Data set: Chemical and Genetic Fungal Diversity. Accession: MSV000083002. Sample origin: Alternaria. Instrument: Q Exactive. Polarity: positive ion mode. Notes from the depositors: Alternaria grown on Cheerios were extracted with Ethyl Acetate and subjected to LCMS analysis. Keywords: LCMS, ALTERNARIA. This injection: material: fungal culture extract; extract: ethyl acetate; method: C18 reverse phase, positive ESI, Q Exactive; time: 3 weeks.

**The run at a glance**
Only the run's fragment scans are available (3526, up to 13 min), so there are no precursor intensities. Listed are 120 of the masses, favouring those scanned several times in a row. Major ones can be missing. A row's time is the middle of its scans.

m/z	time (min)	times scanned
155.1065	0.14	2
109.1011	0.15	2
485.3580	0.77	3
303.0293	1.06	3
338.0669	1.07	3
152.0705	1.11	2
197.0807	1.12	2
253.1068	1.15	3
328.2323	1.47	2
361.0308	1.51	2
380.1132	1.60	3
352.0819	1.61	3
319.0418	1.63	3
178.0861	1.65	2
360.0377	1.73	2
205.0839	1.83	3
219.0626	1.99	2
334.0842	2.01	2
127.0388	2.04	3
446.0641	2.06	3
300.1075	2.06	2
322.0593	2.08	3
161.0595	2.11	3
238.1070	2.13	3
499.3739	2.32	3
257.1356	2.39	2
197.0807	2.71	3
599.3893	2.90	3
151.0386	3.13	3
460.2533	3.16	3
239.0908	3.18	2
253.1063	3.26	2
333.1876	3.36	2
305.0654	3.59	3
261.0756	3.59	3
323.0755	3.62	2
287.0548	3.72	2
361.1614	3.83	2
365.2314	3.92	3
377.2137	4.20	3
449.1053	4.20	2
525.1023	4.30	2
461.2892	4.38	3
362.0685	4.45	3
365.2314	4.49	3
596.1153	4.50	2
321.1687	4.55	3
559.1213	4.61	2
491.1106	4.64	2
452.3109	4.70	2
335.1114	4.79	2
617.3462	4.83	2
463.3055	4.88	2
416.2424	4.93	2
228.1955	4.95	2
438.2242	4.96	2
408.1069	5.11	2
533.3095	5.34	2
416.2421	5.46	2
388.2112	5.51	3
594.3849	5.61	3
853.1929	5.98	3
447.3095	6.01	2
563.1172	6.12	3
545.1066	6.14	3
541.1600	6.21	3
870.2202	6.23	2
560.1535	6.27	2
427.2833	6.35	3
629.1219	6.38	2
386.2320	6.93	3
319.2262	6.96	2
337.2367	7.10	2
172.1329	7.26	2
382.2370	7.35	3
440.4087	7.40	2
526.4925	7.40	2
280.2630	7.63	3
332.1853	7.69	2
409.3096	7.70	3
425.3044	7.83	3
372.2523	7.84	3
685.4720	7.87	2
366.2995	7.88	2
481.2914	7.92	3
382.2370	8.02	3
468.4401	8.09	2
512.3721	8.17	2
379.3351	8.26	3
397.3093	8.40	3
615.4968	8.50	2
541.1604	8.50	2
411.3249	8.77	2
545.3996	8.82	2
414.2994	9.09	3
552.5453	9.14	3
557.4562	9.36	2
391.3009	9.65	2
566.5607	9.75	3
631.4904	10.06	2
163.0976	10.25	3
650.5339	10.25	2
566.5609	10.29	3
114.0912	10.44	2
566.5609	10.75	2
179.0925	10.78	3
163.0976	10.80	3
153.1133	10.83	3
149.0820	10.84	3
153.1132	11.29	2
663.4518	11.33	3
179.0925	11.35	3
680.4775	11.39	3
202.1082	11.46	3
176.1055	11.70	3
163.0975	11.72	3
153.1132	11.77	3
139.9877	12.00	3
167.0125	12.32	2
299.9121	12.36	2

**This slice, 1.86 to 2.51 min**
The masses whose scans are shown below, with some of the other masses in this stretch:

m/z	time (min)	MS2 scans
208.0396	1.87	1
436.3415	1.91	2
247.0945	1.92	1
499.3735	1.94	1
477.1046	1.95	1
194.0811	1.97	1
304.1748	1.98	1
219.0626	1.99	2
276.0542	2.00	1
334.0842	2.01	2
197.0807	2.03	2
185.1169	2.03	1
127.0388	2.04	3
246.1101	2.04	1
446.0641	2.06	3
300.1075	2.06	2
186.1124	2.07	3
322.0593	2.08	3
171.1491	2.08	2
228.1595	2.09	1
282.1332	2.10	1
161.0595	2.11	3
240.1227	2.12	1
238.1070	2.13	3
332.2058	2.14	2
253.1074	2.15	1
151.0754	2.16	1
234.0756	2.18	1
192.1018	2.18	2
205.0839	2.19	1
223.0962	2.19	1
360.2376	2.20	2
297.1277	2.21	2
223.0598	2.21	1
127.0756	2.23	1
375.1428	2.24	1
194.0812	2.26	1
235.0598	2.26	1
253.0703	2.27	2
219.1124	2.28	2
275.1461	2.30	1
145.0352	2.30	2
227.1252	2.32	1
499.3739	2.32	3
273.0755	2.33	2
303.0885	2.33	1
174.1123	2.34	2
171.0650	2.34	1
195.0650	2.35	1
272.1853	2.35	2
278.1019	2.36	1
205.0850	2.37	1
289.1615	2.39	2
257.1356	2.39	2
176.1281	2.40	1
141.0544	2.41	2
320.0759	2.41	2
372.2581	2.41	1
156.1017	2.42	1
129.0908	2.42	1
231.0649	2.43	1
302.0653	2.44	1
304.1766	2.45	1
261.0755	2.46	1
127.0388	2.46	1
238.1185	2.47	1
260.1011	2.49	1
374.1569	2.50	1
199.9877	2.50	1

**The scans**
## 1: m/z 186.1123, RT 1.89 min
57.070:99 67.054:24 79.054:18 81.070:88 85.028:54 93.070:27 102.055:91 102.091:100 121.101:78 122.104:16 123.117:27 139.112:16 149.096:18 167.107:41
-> Likely formula C9H15NO3 ([M+H]+, ion C9H16NO3+).
Peak formulas, by exact mass: 102.091 C5H12NO+ loss of C4H4O2; 102.055 C4H8NO2+ loss of C5H8O; 93.070 C7H9+ loss of C2H7NO3; 85.028 C4H5O2+; 81.070 C6H9+; 79.054 C6H7+; 67.054 C5H7+; 57.070 C4H9+
Chance of each structure for C9H15NO3 [M+H]+: 0.07 CC(=O)CC(=O)NC(=O)CC(C)C (in silico); 0.06 2-methyl-N-(3-oxobutanoyl)butanamide, CCC(C)C(=O)NC(=O)CC(C)=O; 0.04 N-(3-oxobutanoyl)pentanamide, CCCCC(=O)NC(=O)CC(C)=O; 0.83 none of these

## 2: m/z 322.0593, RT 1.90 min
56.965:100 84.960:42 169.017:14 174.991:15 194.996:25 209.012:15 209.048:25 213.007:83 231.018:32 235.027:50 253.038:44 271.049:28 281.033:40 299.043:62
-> Likely calcium adduct ion: CaC13H16NO6+.

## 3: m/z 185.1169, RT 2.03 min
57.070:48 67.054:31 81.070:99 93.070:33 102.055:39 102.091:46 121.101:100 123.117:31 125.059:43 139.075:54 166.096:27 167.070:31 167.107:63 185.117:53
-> Likely formula C10H16O3 ([M+H]+, ion C10H17O3+).
Peak formulas, by exact mass: 185.117 precursor; 167.107 C10H15O2+ loss of H2O; 139.075 C8H11O2+ loss of C2H6O; 125.059 C7H9O2+ loss of C3H8O; 123.117 C9H15+ loss of CH2O3; 121.101 C9H13+ loss of CH2O2 + H2O; 93.070 C7H9+ loss of C3H8O3; 81.070 C6H9+; 67.054 C5H7+; 57.070 C4H9+

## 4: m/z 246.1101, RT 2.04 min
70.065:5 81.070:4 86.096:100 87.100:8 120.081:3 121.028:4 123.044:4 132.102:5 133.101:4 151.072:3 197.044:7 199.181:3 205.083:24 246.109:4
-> Ion formula probably C12H17NNaO3+. Another ion of the same compound would help confirm this.
Peak formulas, by exact mass: 246.109 precursor; 205.083 C10H14NaO3+ loss of C2H3N; 132.102 C6H14NO2+; 86.096 C5H12N+; 70.065 C4H8N+

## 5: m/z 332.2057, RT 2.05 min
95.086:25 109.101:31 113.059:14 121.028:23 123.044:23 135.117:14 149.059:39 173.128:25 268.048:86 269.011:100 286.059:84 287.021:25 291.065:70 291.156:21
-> Ion formula probably C16H30NO6+. This scan alone may not settle the call. Much of the strong signal is not assigned to this ion.

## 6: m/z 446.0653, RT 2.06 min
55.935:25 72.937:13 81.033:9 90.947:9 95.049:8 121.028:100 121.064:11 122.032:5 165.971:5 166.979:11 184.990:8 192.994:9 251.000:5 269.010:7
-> Low-mass fragments fit 121.064 C8H9O+, 95.049 C6H7O+, 81.033 C5H5O+.

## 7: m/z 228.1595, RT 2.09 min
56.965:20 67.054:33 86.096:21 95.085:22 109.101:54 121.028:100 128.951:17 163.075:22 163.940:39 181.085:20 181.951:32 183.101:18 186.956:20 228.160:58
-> Composition C12H22NO3+; not identified further. This scan alone may not settle the call.
Peak formulas, by exact mass: 228.160 precursor; 183.101 C10H15O3+ loss of C2H7N; 121.028 C7H5O2+; 109.101 C8H13+; 95.085 C7H11+; 67.054 C5H7+

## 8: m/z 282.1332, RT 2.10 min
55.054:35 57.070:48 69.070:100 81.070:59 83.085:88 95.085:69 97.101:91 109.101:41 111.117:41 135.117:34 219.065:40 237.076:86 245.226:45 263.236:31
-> Likely formula C14H16O5 ([M+NH4]+, ion C14H20NO5+).
Peak formulas, by exact mass: 237.076 C12H13O5+ loss of C2H7N; 219.065 C12H11O4+; 135.117 C10H15+; 111.117 C8H15+; 109.101 C8H13+; 97.101 C7H13+; 95.085 C7H11+; 83.085 C6H11+; 81.070 C6H9+; 69.070 C5H9+; 57.070 C4H9+; 55.054 C4H7+
Chance of each structure for C14H16O5 [M+NH4]+: 0.12 ethyl 4,6-dimethoxy-3-methyl-1-benzofuran-2-carboxylate, CCOC(=O)c1oc2cc(OC)cc(OC)c2c1C; 0.08 CCOC(=O)c1c(C)oc2cc(OCC)c(O)cc12; 0.08 ethyl 5,6-dimethoxy-2-methyl-1-benzofuran-3-carboxylate, CCOC(=O)c1c(C)oc2cc(OC)c(OC)cc12; 0.72 none of these

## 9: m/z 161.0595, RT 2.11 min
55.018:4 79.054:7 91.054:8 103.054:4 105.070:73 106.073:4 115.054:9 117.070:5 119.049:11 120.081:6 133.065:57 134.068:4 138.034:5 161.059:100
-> Composition C10H9O2+; not identified further.
Peak formulas, by exact mass: 161.059 precursor; 133.065 C9H9O+ loss of CO; 119.049 C8H7O+ loss of C2H2O; 117.070 C9H9+ loss of CO2; 115.054 C9H7+ loss of CH2O2; 105.070 C8H9+ loss of C2O2; 103.054 C8H7+ loss of C2H2O2; 91.054 C7H7+ loss of C3H2O2; 79.054 C6H7+ loss of C4H2O2; 55.018 C3H3O+

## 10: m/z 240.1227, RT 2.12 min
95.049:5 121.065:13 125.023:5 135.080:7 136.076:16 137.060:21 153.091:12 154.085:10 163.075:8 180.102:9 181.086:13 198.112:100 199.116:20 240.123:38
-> Likely formula C12H17NO4 ([M+H]+, ion C12H18NO4+).
Peak formulas, by exact mass: 240.123 precursor; 198.112 C10H16NO3+ loss of C2H2O; 181.086 C10H13O3+ loss of C2H5NO; 180.102 C10H14NO2+ loss of C2H4O2; 163.075 C10H11O2+ loss of C2H7NO2; 154.085 C8H12NO2+ loss of C4H6O2; 153.091 C9H13O2+ loss of C3H5NO2; 137.060 C8H9O2+; 136.076 C8H10NO+; 135.080 C9H11O+; 125.023 C6H5O3+; 121.065 C8H9O+; 95.049 C6H7O+

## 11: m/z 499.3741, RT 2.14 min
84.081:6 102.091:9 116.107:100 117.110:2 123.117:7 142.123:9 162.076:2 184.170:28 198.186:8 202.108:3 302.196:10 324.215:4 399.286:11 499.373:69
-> Likely formula C27H50N2O6 ([M+H]+, ion C27H51N2O6+).
Peak formulas, by exact mass: 499.373 precursor; 399.286 C21H39N2O5+; 302.196 C15H28NO5+; 198.186 C12H24NO+; 184.170 C11H22NO+; 142.123 C8H16NO+; 123.117 C9H15+; 116.107 C6H14NO+; 102.091 C5H12NO+; 84.081 C5H10N+

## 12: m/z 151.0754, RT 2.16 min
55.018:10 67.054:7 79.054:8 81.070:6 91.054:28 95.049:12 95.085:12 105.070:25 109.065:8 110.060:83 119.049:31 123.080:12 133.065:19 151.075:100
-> Composition C9H11O2+; not identified further.
Peak formulas, by exact mass: 151.075 precursor; 133.065 C9H9O+ loss of H2O; 123.080 C8H11O+ loss of CO; 119.049 C8H7O+ loss of CH4O; 109.065 C7H9O+ loss of C2H2O; 105.070 C8H9+ loss of CH2O2; 95.085 C7H11+ loss of C2O2; 95.049 C6H7O+ loss of C3H4O; 91.054 C7H7+ loss of C2H4O2; 81.070 C6H9+ loss of C3H2O2; 79.054 C6H7+ loss of C3H4O2; 67.054 C5H7+ loss of C4H4O2; 55.018 C3H3O+ loss of C6H8O
Chance of each structure: 0.08 2-Methoxy-4-vinylphenol, C=Cc1ccc(O)c(OC)c1 as [M+H]+; 0.05 4-(1-hydroxyethyl)-2-methoxyphenol, COc1cc(C(C)O)ccc1O as [M+H-H2O]+; 0.87 none of these

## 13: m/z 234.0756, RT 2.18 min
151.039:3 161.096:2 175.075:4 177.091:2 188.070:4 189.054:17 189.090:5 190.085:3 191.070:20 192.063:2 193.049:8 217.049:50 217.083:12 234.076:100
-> Composition C12H12NO4+; not identified further. This scan alone may not settle the call.
Peak formulas, by exact mass: 234.076 precursor; 217.049 C12H9O4+ loss of NH3; 193.049 C10H9O4+ loss of C2H3N; 191.070 C11H11O3+ loss of HNCO; 190.085 C11H12NO2+ loss of CO2; 189.054 C11H9O3+ loss of CH3NO; 188.070 C11H10NO2+ loss of CH2O2; 175.075 C11H11O2+ loss of CHNO2; 151.039 C8H7O3+ loss of C4H5NO

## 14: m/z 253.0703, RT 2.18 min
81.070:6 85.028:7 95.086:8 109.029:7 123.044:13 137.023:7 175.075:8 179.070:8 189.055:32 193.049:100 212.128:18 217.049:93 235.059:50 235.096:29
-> Likely formula C12H12O6 ([M+H]+, ion C12H13O6+).
Peak formulas, by exact mass: 235.059 C12H11O5+ loss of H2O; 217.049 C12H9O4+ loss of 2 H2O; 193.049 C10H9O4+ loss of C2H4O2; 189.055 C11H9O3+ loss of CH2O2 + H2O; 179.070 C10H11O3+ loss of C2H2O3; 175.075 C11H11O2+ loss of CH2O4; 137.023 C7H5O3+; 123.044 C7H7O2+; 109.029 C6H5O2+; 85.028 C4H5O2+; 81.070 C6H9+
Chance of each structure for C12H12O6 [M+H]+: 0.12 CC1(O)CC(=O)c2c(CC(=O)O)cc(O)cc2O1 (in silico); 0.88 none of these

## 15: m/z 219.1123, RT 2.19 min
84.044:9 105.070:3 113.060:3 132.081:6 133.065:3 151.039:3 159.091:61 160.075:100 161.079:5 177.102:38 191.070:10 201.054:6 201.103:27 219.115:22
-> Likely formula C12H14N2O2 ([M+H]+, ion C12H15N2O2+).
Peak formulas, by exact mass: 201.103 C12H13N2O+ loss of H2O; 177.102 C10H13N2O+ loss of C2H2O; 160.075 C10H10NO+ loss of C2H5NO; 159.091 C10H11N2+ loss of C2H4O2; 132.081 C9H10N+ loss of C3H5NO2; 84.044 C4H6NO+

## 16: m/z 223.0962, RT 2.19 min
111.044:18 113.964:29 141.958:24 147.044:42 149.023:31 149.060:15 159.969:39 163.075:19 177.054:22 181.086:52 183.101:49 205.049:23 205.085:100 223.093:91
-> Likely formula C12H14O4 ([M+H]+, ion C12H15O4+).
Peak formulas, by exact mass: 205.085 C12H13O3+ loss of H2O; 181.086 C10H13O3+ loss of C2H2O; 177.054 C10H9O3+ loss of C2H6O; 163.075 C10H11O2+ loss of C2H4O2; 149.060 C9H9O2+ loss of C3H6O2; 149.023 C8H5O3+ loss of C4H10O; 147.044 C9H7O2+ loss of C3H8O2; 111.044 C6H7O2+

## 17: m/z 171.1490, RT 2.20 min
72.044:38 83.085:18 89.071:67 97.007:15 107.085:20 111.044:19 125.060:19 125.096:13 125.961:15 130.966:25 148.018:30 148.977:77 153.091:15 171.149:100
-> Ion formula probably C9H19N2O+.

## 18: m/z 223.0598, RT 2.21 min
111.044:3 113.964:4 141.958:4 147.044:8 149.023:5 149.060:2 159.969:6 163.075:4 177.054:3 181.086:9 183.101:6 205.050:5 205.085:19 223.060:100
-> Ion formula probably C11H11O5+.

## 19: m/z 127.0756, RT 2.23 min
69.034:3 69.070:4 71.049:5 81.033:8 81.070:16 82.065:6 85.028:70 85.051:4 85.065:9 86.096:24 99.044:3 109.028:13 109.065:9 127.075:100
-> Losses from the precursor: H2O to 109.065, C2H2O to 85.065, C3H6 to 85.028, CH2O2 to 81.070. Low-mass fragments fit 109.065 C7H9O+, 85.065 C5H9O+, 85.028 C4H5O2+, 82.065 C5H8N+, 81.070 C6H9+, 81.033 C5H5O+, 71.049 C4H7O+, 69.070 C5H9+.

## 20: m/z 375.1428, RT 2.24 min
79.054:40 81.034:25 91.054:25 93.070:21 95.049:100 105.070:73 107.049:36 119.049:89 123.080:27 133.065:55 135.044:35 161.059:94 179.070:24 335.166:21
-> Ion formula probably C20H23O7+.
Peak formulas, by exact mass: 179.070 C10H11O3+; 161.059 C10H9O2+; 135.044 C8H7O2+; 133.065 C9H9O+; 123.080 C8H11O+; 119.049 C8H7O+; 107.049 C7H7O+; 105.070 C8H9+; 95.049 C6H7O+; 93.070 C7H9+; 91.054 C7H7+; 81.034 C5H5O+; 79.054 C6H7+

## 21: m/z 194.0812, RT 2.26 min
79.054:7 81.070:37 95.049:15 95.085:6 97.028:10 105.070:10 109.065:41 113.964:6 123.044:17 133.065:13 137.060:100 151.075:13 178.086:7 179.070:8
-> Composition C10H12NO3+; not identified further.
Peak formulas, by exact mass: 151.075 C9H11O2+ loss of HNCO; 137.060 C8H9O2+ loss of C2H3NO; 133.065 C9H9O+ loss of CH3NO2; 123.044 C7H7O2+ loss of C3H5NO; 109.065 C7H9O+ loss of C3H3NO2; 105.070 C8H9+ loss of C2H3NO3; 97.028 C5H5O2+ loss of C5H7NO; 95.085 C7H11+ loss of C3HNO3; 95.049 C6H7O+ loss of C4H5NO2; 81.070 C6H9+; 79.054 C6H7+

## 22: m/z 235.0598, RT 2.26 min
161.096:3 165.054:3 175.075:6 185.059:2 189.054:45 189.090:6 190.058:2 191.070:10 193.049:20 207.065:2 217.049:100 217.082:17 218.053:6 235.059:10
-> Comes out with scan 14, and the two masses fit one molecule, C12H12O6, as [M+H]+ there and [M+H-H2O]+ here. So this ion is probably C12H11O5+.
Peak formulas, by exact mass: 235.059 precursor; 217.049 C12H9O4+ loss of H2O; 193.049 C10H9O4+ loss of C2H2O; 191.070 C11H11O3+ loss of CO2; 189.054 C11H9O3+ loss of CH2O2
Chance of each structure for C12H10O5 [M+H]+: 0.12 Cc1cc(=O)c2c(CC(=O)O)cc(O)cc2o1; 0.08 Anhydrobrazilic Acid, COc1ccc2c(=O)c(CC(=O)O)coc2c1; 0.04 6-acetyl-5,7-dihydroxy-2-methylchromen-4-one, CC(=O)c1c(O)cc2oc(C)cc(=O)c2c1O; 0.76 none of these

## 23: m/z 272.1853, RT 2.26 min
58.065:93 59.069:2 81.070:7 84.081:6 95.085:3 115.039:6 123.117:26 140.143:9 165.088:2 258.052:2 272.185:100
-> Likely formula C14H25NO4 ([M+H]+, ion C14H26NO4+).
Peak formulas, by exact mass: 272.185 precursor; 140.143 C9H18N+; 123.117 C9H15+; 115.039 C5H7O3+; 84.081 C5H10N+; 81.070 C6H9+; 58.065 C3H8N+
Chance of each structure for C14H25NO4 [M+H]+: 0.25 COC(=O)CCC(=O)OC1CC(C)(C)NC(C)(C)C1; 0.23 CC1(C)CC(OC(=O)CCCC(=O)O)CC(C)(C)N1; 0.04 CC(CC(=O)OC1CC(C)(C)NC(C)(C)C1)C(=O)O; 0.48 none of these

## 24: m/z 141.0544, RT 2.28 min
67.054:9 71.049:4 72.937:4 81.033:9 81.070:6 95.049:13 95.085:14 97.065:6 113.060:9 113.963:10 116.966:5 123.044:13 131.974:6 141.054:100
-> Likely formula C7H8O3 ([M+H]+, ion C7H9O3+).
Peak formulas, by exact mass: 141.054 precursor; 123.044 C7H7O2+ loss of H2O; 113.060 C6H9O2+ loss of CO; 97.065 C6H9O+ loss of CO2; 95.049 C6H7O+ loss of CH2O2; 81.033 C5H5O+ loss of C2H4O2; 71.049 C4H7O+ loss of C3H2O2; 67.054 C5H7+ loss of C2H2O3

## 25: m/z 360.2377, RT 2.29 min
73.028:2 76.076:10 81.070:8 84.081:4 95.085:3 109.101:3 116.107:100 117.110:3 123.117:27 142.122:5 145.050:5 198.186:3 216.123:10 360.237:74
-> Likely formula C18H33NO6 ([M+H]+, ion C18H34NO6+).
Peak formulas, by exact mass: 360.237 precursor; 216.123 C10H18NO4+; 145.050 C6H9O4+; 142.122 C8H16NO+; 123.117 C9H15+; 116.107 C6H14NO+; 81.070 C6H9+; 76.076 C3H10NO+

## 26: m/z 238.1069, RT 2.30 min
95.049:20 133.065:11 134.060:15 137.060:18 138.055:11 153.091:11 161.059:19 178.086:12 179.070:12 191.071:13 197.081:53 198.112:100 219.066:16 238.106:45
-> Composition C12H16NO4+; not identified further.
Peak formulas, by exact mass: 238.106 precursor; 197.081 C10H13O4+ loss of C2H3N; 191.071 C11H11O3+ loss of CH5NO; 179.070 C10H11O3+ loss of C2H5NO; 178.086 C10H12NO2+ loss of C2H4O2; 161.059 C10H9O2+ loss of C2H7NO2; 153.091 C9H13O2+ loss of C3H3NO2; 138.055 C7H8NO2+; 137.060 C8H9O2+; 134.060 C8H8NO+; 133.065 C9H9O+; 95.049 C6H7O+

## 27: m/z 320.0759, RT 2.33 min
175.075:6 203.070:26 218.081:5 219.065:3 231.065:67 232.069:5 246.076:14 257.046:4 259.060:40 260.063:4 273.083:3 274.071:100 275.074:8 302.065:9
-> Likely formula C15H13NO7 ([M+H]+, ion C15H14NO7+).
Peak formulas, by exact mass: 302.065 C15H12NO6+ loss of H2O; 274.071 C14H12NO5+ loss of CH2O2; 259.060 C14H11O5+ loss of CH3NO2; 246.076 C13H12NO4+ loss of C2H2O3; 231.065 C13H11O4+ loss of C2H3NO3; 218.081 C12H12NO3+; 203.070 C12H11O3+; 175.075 C11H11O2+

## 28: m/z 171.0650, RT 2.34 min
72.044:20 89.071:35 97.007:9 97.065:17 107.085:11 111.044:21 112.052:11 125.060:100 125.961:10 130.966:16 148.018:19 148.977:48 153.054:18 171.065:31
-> Likely formula C8H10O4 ([M+H]+, ion C8H11O4+).
Peak formulas, by exact mass: 171.065 precursor; 153.054 C8H9O3+ loss of H2O; 125.060 C7H9O2+ loss of CH2O2; 111.044 C6H7O2+ loss of C2H4O2; 97.065 C6H9O+ loss of C2H2O3
Chance of each structure for C8H10O4 [M+H]+: 0.15 Penicillic acid, C=C(C)C(=O)C(=CC(=O)O)OC; 0.06 5-hydroxy-4-methoxy-5-prop-1-en-2-ylfuran-2-one, C=C(C)C1(O)OC(=O)C=C1OC; 0.79 none of these

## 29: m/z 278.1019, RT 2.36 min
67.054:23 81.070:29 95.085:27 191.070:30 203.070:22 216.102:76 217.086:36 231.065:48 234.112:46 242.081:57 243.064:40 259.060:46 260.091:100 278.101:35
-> Composition C14H16NO5+; not identified further.
Peak formulas, by exact mass: 278.101 precursor; 260.091 C14H14NO4+ loss of H2O; 243.064 C14H11O4+ loss of H2O + NH3; 242.081 C14H12NO3+ loss of 2 H2O; 234.112 C13H16NO3+ loss of CO2; 231.065 C13H11O4+ loss of CH5NO; 217.086 C13H13O3+ loss of CH3NO2; 216.102 C13H14NO2+ loss of CH2O3; 203.070 C12H11O3+ loss of C2H5NO2; 191.070 C11H11O3+ loss of C3H5NO2; 95.085 C7H11+; 81.070 C6H9+; 67.054 C5H7+

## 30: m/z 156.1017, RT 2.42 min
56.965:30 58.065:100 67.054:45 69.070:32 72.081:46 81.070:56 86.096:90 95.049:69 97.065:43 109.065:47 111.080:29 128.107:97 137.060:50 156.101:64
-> Composition C8H14NO2+; not identified further.
Peak formulas, by exact mass: 156.101 precursor; 111.080 C7H11O+ loss of CH3NO; 109.065 C7H9O+ loss of CH5NO; 97.065 C6H9O+ loss of C2H5NO; 95.049 C6H7O+ loss of C2H7NO; 81.070 C6H9+ loss of C2H5NO2; 69.070 C5H9+ loss of C3H5NO2; 67.054 C5H7+ loss of C3H7NO2

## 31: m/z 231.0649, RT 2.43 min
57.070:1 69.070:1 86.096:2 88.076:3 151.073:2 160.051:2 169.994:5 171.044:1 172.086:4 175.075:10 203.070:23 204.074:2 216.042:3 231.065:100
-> Ion formula probably C13H11O4+. May be an in-source fragment.
Peak formulas, by exact mass: 231.065 precursor; 216.042 C12H8O4+•; 203.070 C12H11O3+ loss of CO; 175.075 C11H11O2+ loss of C2O2; 171.044 C11H7O2+ loss of C2H4O2; 160.051 C10H8O2+•

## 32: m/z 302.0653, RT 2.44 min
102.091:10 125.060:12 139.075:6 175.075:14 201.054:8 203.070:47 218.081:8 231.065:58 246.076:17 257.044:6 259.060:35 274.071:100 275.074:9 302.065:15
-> Elutes with scan 27, and the two masses fit one molecule, C15H13NO7, as [M+H]+ there and [M+H-H2O]+ here. So this ion is probably C15H12NO6+.
Peak formulas, by exact mass: 302.065 precursor; 274.071 C14H12NO5+ loss of CO; 259.060 C14H11O5+ loss of HNCO; 257.044 C14H9O5+ loss of CH3NO; 246.076 C13H12NO4+ loss of C2O2; 231.065 C13H11O4+ loss of C2HNO2; 218.081 C12H12NO3+ loss of C3O3; 203.070 C12H11O3+ loss of C3HNO3; 201.054 C12H9O3+

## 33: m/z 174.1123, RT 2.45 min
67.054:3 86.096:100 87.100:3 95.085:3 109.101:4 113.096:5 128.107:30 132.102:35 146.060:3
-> N-acetyl-l-leucine, C8H15NO3, [M+H]+, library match (level 2). SMILES CC(=O)NC(CC(C)C)C(=O)O Alternative with the same formula: N-Acetyl-D-allo-isoleucine (CCC(C)C(N=C(C)O)C(=O)O).
Peak formulas, by exact mass: 132.102 C6H14NO2+ loss of C2H2O; 128.107 C7H14NO+ loss of CH2O2; 86.096 C5H12N+ loss of C3H4O3

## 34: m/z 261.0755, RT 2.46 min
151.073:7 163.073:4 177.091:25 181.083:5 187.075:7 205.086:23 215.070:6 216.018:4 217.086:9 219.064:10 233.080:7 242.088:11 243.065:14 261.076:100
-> Composition C14H13O5+; not identified further.
Peak formulas, by exact mass: 261.076 precursor; 243.065 C14H11O4+ loss of H2O; 233.080 C13H13O4+ loss of CO; 219.064 C12H11O4+ loss of C2H2O; 217.086 C13H13O3+ loss of CO2; 215.070 C13H11O3+ loss of CH2O2; 205.086 C12H13O3+ loss of C2O2; 187.075 C12H11O2+ loss of C2H2O3; 177.091 C11H13O2+ loss of C3O3

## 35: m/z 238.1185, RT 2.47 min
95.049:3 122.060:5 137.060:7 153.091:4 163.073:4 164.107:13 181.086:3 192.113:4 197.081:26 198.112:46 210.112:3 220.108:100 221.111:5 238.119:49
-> Ion formula probably C11H16N3O3+.
Peak formulas, by exact mass: 238.119 precursor; 220.108 C11H14N3O2+ loss of H2O; 198.112 C10H16NO3+ loss of CN2; 192.113 C10H14N3O+ loss of CH2O2; 164.107 C10H14NO+ loss of CH2N2O2; 153.091 C9H13O2+ loss of C2H3N3O; 137.060 C8H9O2+; 122.060 C7H8NO+

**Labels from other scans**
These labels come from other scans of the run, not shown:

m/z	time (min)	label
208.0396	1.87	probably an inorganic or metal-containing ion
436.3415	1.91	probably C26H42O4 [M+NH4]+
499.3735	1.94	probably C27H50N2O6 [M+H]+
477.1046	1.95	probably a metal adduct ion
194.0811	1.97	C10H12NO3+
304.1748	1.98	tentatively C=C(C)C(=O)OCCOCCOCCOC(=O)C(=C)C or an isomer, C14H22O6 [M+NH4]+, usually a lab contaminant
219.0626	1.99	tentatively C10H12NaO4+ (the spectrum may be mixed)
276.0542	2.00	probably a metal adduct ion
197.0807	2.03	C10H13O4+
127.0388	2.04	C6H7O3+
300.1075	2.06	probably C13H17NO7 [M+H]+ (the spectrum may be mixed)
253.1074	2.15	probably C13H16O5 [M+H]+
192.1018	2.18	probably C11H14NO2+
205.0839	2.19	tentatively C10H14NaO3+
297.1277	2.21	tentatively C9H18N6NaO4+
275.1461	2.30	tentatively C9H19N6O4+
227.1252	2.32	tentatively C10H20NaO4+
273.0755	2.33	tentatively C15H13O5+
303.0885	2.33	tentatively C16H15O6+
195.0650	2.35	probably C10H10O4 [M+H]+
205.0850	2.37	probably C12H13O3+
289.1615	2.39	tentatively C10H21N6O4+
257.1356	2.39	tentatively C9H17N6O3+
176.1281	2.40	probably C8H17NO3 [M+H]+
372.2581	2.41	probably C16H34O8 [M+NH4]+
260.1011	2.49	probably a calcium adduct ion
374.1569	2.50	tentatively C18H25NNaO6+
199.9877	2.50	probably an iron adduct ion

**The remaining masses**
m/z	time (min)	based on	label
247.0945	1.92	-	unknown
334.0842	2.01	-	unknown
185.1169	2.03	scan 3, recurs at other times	probably C10H16O3 [M+H]+ (perhaps background, or a peak's tail)
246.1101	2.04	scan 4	tentatively C12H17NNaO3+
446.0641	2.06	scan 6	unknown
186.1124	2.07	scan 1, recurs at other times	probably C9H15NO3 [M+H]+ (perhaps background, or a peak's tail)
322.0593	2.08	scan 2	probably a calcium adduct ion
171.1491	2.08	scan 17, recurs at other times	tentatively C9H19N2O+ (perhaps background, or a peak's tail)
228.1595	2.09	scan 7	probably C12H22NO3+
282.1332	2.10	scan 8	probably C14H16O5 [M+NH4]+
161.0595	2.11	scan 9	C10H9O2+
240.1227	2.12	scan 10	probably C12H17NO4 [M+H]+
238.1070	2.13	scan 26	C12H16NO4+
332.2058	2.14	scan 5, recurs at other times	tentatively C16H30NO6+ (the spectrum may be mixed) (perhaps background, or a peak's tail)
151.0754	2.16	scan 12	C9H11O2+
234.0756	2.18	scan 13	probably C12H12NO4+
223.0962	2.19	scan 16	probably C12H14O4 [M+H]+
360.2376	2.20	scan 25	probably C18H33NO6 [M+H]+
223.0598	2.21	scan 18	tentatively C11H11O5+
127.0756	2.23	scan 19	unknown
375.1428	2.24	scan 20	tentatively C20H23O7+
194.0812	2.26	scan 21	C10H12NO3+
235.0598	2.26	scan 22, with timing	probably [M+H-H2O]+ of the molecule that gives 253.0703 (C12H12O6)
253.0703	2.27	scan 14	probably C12H12O6 [M+H]+
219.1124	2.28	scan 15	probably C12H14N2O2 [M+H]+
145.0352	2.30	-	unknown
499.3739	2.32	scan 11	probably C27H50N2O6 [M+H]+
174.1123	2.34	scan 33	putatively N-acetyl-l-leucine or an isomer, C8H15NO3 [M+H]+
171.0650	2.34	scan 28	probably C8H10O4 [M+H]+
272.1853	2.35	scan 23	probably C14H25NO4 [M+H]+
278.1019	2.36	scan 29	C14H16NO5+
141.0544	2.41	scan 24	probably C7H8O3 [M+H]+
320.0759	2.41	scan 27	probably C15H13NO7 [M+H]+
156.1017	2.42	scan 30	C8H14NO2+
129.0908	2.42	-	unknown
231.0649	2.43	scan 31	tentatively C13H11O4+
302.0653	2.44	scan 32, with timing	probably [M+H-H2O]+ of the molecule that gives 320.0759 (C15H13NO7)
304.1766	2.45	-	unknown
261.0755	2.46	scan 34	C14H13O5+
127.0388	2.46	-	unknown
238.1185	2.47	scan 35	tentatively C11H16N3O3+

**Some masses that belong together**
- At 2.27 min, 2 masses probably come from one molecule, C12H12O6: 253.0703 [M+H]+ and 235.0598 [M+H-H2O]+.
- At 2.41 min, 2 masses probably come from one molecule, C15H13NO7: 320.0759 [M+H]+ and 302.0653 [M+H-H2O]+.